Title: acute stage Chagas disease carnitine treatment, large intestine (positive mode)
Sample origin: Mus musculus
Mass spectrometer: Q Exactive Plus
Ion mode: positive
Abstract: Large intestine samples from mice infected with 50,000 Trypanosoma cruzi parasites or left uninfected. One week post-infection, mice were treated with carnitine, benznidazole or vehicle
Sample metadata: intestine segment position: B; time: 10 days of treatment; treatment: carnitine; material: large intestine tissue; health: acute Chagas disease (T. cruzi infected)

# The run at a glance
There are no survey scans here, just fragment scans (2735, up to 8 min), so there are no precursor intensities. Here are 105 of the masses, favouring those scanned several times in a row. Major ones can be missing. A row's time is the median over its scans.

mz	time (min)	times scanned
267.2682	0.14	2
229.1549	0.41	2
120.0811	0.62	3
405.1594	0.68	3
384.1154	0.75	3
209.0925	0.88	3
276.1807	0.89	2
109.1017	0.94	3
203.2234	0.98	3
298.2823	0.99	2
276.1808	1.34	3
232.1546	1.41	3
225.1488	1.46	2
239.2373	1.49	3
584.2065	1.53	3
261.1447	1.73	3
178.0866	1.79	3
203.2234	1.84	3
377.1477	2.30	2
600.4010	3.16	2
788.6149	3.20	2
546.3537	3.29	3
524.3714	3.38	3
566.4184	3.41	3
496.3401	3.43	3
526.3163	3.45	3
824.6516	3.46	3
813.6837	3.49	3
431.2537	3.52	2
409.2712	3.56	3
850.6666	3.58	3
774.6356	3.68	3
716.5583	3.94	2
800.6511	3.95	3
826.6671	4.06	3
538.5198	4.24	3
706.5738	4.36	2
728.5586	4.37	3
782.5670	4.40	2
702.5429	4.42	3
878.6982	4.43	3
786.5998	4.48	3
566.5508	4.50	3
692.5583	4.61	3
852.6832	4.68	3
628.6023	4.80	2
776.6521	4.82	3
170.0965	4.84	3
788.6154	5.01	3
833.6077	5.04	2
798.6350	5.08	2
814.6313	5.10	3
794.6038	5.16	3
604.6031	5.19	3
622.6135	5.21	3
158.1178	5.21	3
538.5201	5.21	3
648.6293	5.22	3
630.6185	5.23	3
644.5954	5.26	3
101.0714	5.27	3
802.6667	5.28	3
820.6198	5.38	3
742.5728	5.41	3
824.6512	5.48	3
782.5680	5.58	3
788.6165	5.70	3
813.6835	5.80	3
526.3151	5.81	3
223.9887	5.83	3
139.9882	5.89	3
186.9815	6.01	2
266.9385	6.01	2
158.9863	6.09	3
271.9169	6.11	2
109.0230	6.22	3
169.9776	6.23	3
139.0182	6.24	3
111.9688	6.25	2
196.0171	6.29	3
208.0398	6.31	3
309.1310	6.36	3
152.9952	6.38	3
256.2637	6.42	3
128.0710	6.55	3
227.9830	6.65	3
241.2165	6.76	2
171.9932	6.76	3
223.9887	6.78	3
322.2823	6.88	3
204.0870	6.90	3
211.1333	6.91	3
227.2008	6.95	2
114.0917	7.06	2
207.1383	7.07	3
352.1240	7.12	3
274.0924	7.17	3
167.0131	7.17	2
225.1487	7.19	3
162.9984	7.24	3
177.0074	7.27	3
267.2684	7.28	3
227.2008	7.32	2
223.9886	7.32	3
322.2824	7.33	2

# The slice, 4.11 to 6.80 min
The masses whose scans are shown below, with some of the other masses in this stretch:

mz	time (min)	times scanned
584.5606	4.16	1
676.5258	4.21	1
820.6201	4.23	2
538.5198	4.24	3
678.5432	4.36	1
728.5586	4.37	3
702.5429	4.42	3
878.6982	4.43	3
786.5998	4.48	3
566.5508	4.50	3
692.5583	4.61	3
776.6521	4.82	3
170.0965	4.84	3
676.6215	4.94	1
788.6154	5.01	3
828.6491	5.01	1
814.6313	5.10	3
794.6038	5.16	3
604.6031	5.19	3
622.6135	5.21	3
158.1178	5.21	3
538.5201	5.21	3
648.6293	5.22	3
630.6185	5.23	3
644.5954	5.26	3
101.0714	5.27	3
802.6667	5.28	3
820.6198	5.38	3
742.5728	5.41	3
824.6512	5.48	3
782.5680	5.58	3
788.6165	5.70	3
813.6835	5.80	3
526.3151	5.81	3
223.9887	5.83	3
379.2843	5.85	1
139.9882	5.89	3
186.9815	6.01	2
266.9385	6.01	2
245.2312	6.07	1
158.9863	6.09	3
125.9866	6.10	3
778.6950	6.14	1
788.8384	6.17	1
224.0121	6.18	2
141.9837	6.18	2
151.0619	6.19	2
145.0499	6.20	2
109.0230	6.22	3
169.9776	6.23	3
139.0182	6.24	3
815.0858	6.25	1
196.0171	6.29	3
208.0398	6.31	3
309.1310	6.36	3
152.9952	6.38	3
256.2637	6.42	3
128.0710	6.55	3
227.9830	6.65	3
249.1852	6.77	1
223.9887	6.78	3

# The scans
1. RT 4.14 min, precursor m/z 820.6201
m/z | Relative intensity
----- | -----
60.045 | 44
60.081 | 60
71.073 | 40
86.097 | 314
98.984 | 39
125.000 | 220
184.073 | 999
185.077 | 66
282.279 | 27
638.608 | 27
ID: [M+H]+ of PC O-40:6, C48H86NO7P (rule-based lipid annotation).
Annotated peaks: 60.045 C2H6NO+; 60.081 C3H10N+; 86.097 C5H12N+; 125.000 C2H6O4P+; 184.073 C5H15NO4P+

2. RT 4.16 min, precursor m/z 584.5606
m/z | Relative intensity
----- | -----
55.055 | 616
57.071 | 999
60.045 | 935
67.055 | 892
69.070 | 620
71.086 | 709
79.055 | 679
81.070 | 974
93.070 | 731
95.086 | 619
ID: Formula only (level 4): C36H73NO4, [M+H]+.
Annotated peaks: 55.055 C4H7+; 57.071 C4H9+; 60.045 C2H6NO+; 67.055 C5H7+; 69.070 C5H9+; 71.086 C5H11+; 79.055 C6H7+; 81.070 C6H9+; 93.070 C7H9+; 95.086 C7H11+

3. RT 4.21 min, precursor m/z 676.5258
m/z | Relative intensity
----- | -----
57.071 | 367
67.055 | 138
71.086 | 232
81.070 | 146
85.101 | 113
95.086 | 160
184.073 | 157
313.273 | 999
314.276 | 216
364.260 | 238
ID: Ion C37H75NO7P+, likely [M+H]+ of C37H74NO7P; structure open.
Annotated peaks: 57.071 C4H9+; 67.055 C5H7+; 71.086 C5H11+; 81.070 C6H9+; 85.101 C6H13+; 95.086 C7H11+; 184.073 C5H15NO4P+; 313.273 C19H37O3+; 364.260 C18H39NO4P+

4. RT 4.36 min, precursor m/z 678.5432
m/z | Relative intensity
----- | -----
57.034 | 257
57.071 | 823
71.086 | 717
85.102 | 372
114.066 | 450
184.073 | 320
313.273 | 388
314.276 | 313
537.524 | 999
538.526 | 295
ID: The ion is C37H77NO7P+. Class: Glycerophospholipids.
Annotated peaks: 57.034 C3H5O+; 57.071 C4H9+; 71.086 C5H11+; 85.102 C6H13+; 184.073 C5H15NO4P+; 313.273 C19H37O3+; 537.524 C35H69O3+

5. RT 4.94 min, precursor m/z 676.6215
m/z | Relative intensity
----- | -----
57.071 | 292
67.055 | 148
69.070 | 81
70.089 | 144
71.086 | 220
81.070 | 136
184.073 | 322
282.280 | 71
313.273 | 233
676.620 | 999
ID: By mass alone: 81.070 C6H9+, 71.086 C5H11+, 69.070 C5H9+, 67.055 C5H7+, 57.071 C4H9+.

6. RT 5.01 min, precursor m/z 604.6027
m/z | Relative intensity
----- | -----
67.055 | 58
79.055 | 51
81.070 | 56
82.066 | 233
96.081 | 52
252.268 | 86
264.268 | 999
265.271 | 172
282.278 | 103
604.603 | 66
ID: The ion is C40H78NO2+. Class: Sphingolipids.
Annotated peaks: 67.055 C5H7+; 79.055 C6H7+; 81.070 C6H9+; 82.066 C5H8N+; 96.081 C6H10N+; 252.268 C17H34N+; 264.268 C18H34N+; 282.278 C18H36NO+; 604.603 precursor

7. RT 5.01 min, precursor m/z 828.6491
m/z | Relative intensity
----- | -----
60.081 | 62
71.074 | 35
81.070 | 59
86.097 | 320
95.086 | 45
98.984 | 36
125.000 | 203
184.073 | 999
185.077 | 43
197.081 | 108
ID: The ion is C47H91NO8P+.
Annotated peaks: 60.081 C3H10N+; 81.070 C6H9+; 86.097 C5H12N+; 95.086 C7H11+; 125.000 C2H6O4P+; 184.073 C5H15NO4P+; 197.081 C10H13O4+

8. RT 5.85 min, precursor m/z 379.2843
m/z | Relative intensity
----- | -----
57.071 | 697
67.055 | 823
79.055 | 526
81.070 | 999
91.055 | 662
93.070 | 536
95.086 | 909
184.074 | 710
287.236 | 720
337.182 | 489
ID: By mass alone: 95.086 C7H11+, 93.070 C7H9+, 91.055 C7H7+, 81.070 C6H9+, 79.055 C6H7+, 67.055 C5H7+, 57.071 C4H9+. Commonly read as 91.055 (benzyl or tropylium), though other structures fit.

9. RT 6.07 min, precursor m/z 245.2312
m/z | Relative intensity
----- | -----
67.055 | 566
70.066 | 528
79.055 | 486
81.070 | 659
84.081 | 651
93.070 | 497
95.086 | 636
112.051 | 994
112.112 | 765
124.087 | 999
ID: Not annotated.

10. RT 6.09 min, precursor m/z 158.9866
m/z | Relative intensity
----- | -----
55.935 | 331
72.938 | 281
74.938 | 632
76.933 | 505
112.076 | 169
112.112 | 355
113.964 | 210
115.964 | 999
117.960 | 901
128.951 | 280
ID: Reads as inorganic or metal-containing ion.

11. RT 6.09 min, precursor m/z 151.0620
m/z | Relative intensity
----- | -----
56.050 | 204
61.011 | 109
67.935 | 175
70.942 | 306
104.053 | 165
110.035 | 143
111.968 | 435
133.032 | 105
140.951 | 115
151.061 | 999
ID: Tentative composition C6H7N4O+. Some main peaks are unassigned, so the spectrum may be mixed.

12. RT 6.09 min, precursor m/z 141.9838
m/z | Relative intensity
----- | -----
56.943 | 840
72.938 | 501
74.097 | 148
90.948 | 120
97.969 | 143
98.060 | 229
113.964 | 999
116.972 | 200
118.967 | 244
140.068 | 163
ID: Reads as inorganic or metal-containing ion.

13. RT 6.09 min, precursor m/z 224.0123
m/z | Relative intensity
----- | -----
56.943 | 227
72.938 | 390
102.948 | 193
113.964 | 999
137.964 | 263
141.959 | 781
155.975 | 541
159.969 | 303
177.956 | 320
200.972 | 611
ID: Reads as inorganic or metal-containing ion.

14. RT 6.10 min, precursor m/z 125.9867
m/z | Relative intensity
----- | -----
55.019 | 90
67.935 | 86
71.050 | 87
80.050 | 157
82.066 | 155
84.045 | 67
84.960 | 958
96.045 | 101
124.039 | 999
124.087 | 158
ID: Not annotated.

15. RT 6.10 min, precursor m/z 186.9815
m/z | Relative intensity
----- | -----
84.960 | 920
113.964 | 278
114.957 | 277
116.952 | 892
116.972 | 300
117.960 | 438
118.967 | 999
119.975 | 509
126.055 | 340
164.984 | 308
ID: Reads as inorganic or metal-containing ion.

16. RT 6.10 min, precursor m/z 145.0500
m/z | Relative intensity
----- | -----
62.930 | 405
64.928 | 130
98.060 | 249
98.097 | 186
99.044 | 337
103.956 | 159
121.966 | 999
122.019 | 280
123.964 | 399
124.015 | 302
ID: The ion is C6H9O4+. Some main peaks are unassigned, so the spectrum may be mixed.

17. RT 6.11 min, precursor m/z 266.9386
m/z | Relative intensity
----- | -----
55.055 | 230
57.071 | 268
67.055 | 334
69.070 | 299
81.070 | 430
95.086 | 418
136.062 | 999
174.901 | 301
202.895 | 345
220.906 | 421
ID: Reads as inorganic or metal-containing ion. This scan alone may not settle the call.

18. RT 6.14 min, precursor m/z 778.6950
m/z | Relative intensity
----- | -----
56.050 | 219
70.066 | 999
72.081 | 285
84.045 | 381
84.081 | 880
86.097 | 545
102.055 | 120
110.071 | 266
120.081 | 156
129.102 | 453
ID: By mass alone: 120.081 C8H10N+, 110.071 C5H8N3+, 102.055 C4H8NO2+, 86.097 C5H12N+, 84.081 C5H10N+, 84.045 C4H6NO+, 72.081 C4H10N+, 70.066 C4H8N+, 56.050 C3H6N+. Commonly read as 120.081 (phenylalanine immonium), 110.071 (histidine immonium), 86.097 (leucine or isoleucine immonium), though other structures fit.

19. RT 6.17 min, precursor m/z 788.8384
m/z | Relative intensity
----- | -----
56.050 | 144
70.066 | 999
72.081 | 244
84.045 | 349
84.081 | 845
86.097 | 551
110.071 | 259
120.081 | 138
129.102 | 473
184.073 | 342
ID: By mass alone: 120.081 C8H10N+, 110.071 C5H8N3+, 86.097 C5H12N+, 84.081 C5H10N+, 84.045 C4H6NO+, 72.081 C4H10N+, 70.066 C4H8N+, 56.050 C3H6N+. Commonly read as 110.071 (histidine immonium), 84.081 (lysine or pipecolate immonium), 84.045 (glutamate or glutamine fragment), though other structures fit.

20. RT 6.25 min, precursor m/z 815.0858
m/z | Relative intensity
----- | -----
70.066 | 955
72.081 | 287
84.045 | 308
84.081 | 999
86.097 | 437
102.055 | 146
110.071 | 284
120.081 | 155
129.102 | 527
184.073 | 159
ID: By mass alone: 120.081 C8H10N+, 110.071 C5H8N3+, 102.055 C4H8NO2+, 86.097 C5H12N+, 84.081 C5H10N+, 84.045 C4H6NO+, 72.081 C4H10N+, 70.066 C4H8N+. Commonly read as 120.081 (phenylalanine immonium), 110.071 (histidine immonium), 84.081 (lysine or pipecolate immonium), though other structures fit.

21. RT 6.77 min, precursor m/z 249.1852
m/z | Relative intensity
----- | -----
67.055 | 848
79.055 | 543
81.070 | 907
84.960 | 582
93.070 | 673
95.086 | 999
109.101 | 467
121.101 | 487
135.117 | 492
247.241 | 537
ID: The ion is C16H25O2+.
Annotated peaks: 67.055 C5H7+; 79.055 C6H7+; 81.070 C6H9+; 93.070 C7H9+; 95.086 C7H11+; 109.101 C8H13+; 121.101 C9H13+; 135.117 C10H15+

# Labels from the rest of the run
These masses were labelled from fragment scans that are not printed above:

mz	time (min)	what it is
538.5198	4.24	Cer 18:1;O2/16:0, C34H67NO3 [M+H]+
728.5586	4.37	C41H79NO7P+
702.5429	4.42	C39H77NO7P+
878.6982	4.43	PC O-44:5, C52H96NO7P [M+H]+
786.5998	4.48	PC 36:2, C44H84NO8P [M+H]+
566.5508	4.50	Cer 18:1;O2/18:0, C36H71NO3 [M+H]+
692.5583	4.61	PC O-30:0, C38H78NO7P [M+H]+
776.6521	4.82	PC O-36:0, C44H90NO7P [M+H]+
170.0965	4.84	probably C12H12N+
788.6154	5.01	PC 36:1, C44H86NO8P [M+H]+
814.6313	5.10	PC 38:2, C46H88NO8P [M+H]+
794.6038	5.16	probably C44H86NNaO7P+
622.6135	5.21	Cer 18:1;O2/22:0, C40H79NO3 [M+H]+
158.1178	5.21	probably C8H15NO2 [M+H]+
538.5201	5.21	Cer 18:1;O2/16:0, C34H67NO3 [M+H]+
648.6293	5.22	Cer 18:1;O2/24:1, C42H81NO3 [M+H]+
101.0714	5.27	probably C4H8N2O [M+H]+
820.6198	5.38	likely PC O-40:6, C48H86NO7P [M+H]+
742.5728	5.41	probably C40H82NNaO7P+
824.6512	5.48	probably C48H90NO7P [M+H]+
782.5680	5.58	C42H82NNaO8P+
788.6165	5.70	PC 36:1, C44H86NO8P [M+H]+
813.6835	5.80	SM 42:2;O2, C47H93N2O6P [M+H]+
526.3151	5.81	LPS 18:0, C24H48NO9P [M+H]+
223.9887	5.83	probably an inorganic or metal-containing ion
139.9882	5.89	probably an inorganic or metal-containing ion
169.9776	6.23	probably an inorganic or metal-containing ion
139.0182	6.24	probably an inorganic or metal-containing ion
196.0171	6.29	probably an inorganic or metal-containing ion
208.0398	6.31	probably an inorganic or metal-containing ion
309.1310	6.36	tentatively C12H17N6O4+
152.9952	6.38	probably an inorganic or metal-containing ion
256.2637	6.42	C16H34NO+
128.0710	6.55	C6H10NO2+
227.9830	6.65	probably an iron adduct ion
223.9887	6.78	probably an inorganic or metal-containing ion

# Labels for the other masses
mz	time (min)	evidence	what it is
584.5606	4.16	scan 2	probably C36H73NO4 [M+H]+
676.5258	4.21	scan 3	probably C37H74NO7P [M+H]+
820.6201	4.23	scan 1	PC O-40:6, C48H86NO7P [M+H]+
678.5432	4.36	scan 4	C37H77NO7P+
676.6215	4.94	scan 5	no label
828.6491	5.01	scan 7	C47H91NO8P+
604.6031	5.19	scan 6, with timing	probably [M+H-H2O]+ of the molecule that gives 622.6135 (Cer 18:1;O2/22:0)
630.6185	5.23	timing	probably [M+H-H2O]+ of the molecule that gives 648.6293 (Cer 18:1;O2/24:1)
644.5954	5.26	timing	probably [M+Na]+ of the molecule that gives 622.6135 (Cer 18:1;O2/22:0)
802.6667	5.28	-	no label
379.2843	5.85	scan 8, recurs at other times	no label (perhaps background, or a peak's tail)
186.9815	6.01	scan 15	probably an inorganic or metal-containing ion
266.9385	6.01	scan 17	probably an inorganic or metal-containing ion
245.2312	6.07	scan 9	no label
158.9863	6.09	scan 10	probably an inorganic or metal-containing ion
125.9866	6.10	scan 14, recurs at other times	no label (perhaps background, or a peak's tail)
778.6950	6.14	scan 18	no label
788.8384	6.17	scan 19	no label
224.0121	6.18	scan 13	probably an inorganic or metal-containing ion
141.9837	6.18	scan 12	probably an inorganic or metal-containing ion
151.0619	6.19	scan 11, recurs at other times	tentatively C6H7N4O+ (the spectrum may be mixed) (perhaps background, or a peak's tail)
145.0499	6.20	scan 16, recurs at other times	probably C6H9O4+ (the spectrum may be mixed) (perhaps background, or a peak's tail)
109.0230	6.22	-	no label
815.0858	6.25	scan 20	no label
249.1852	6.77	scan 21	C16H25O2+

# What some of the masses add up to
- At 5.21 min, 3 masses probably come from one molecule, Cer 18:1;O2/22:0 (C40H79NO3): 622.6135 [M+H]+, 644.5954 [M+Na]+ and 604.6031 [M+H-H2O]+.
- At 5.22 min, 2 masses probably come from one molecule, Cer 18:1;O2/24:1 (C42H81NO3): 648.6293 [M+H]+ and 630.6185 [M+H-H2O]+.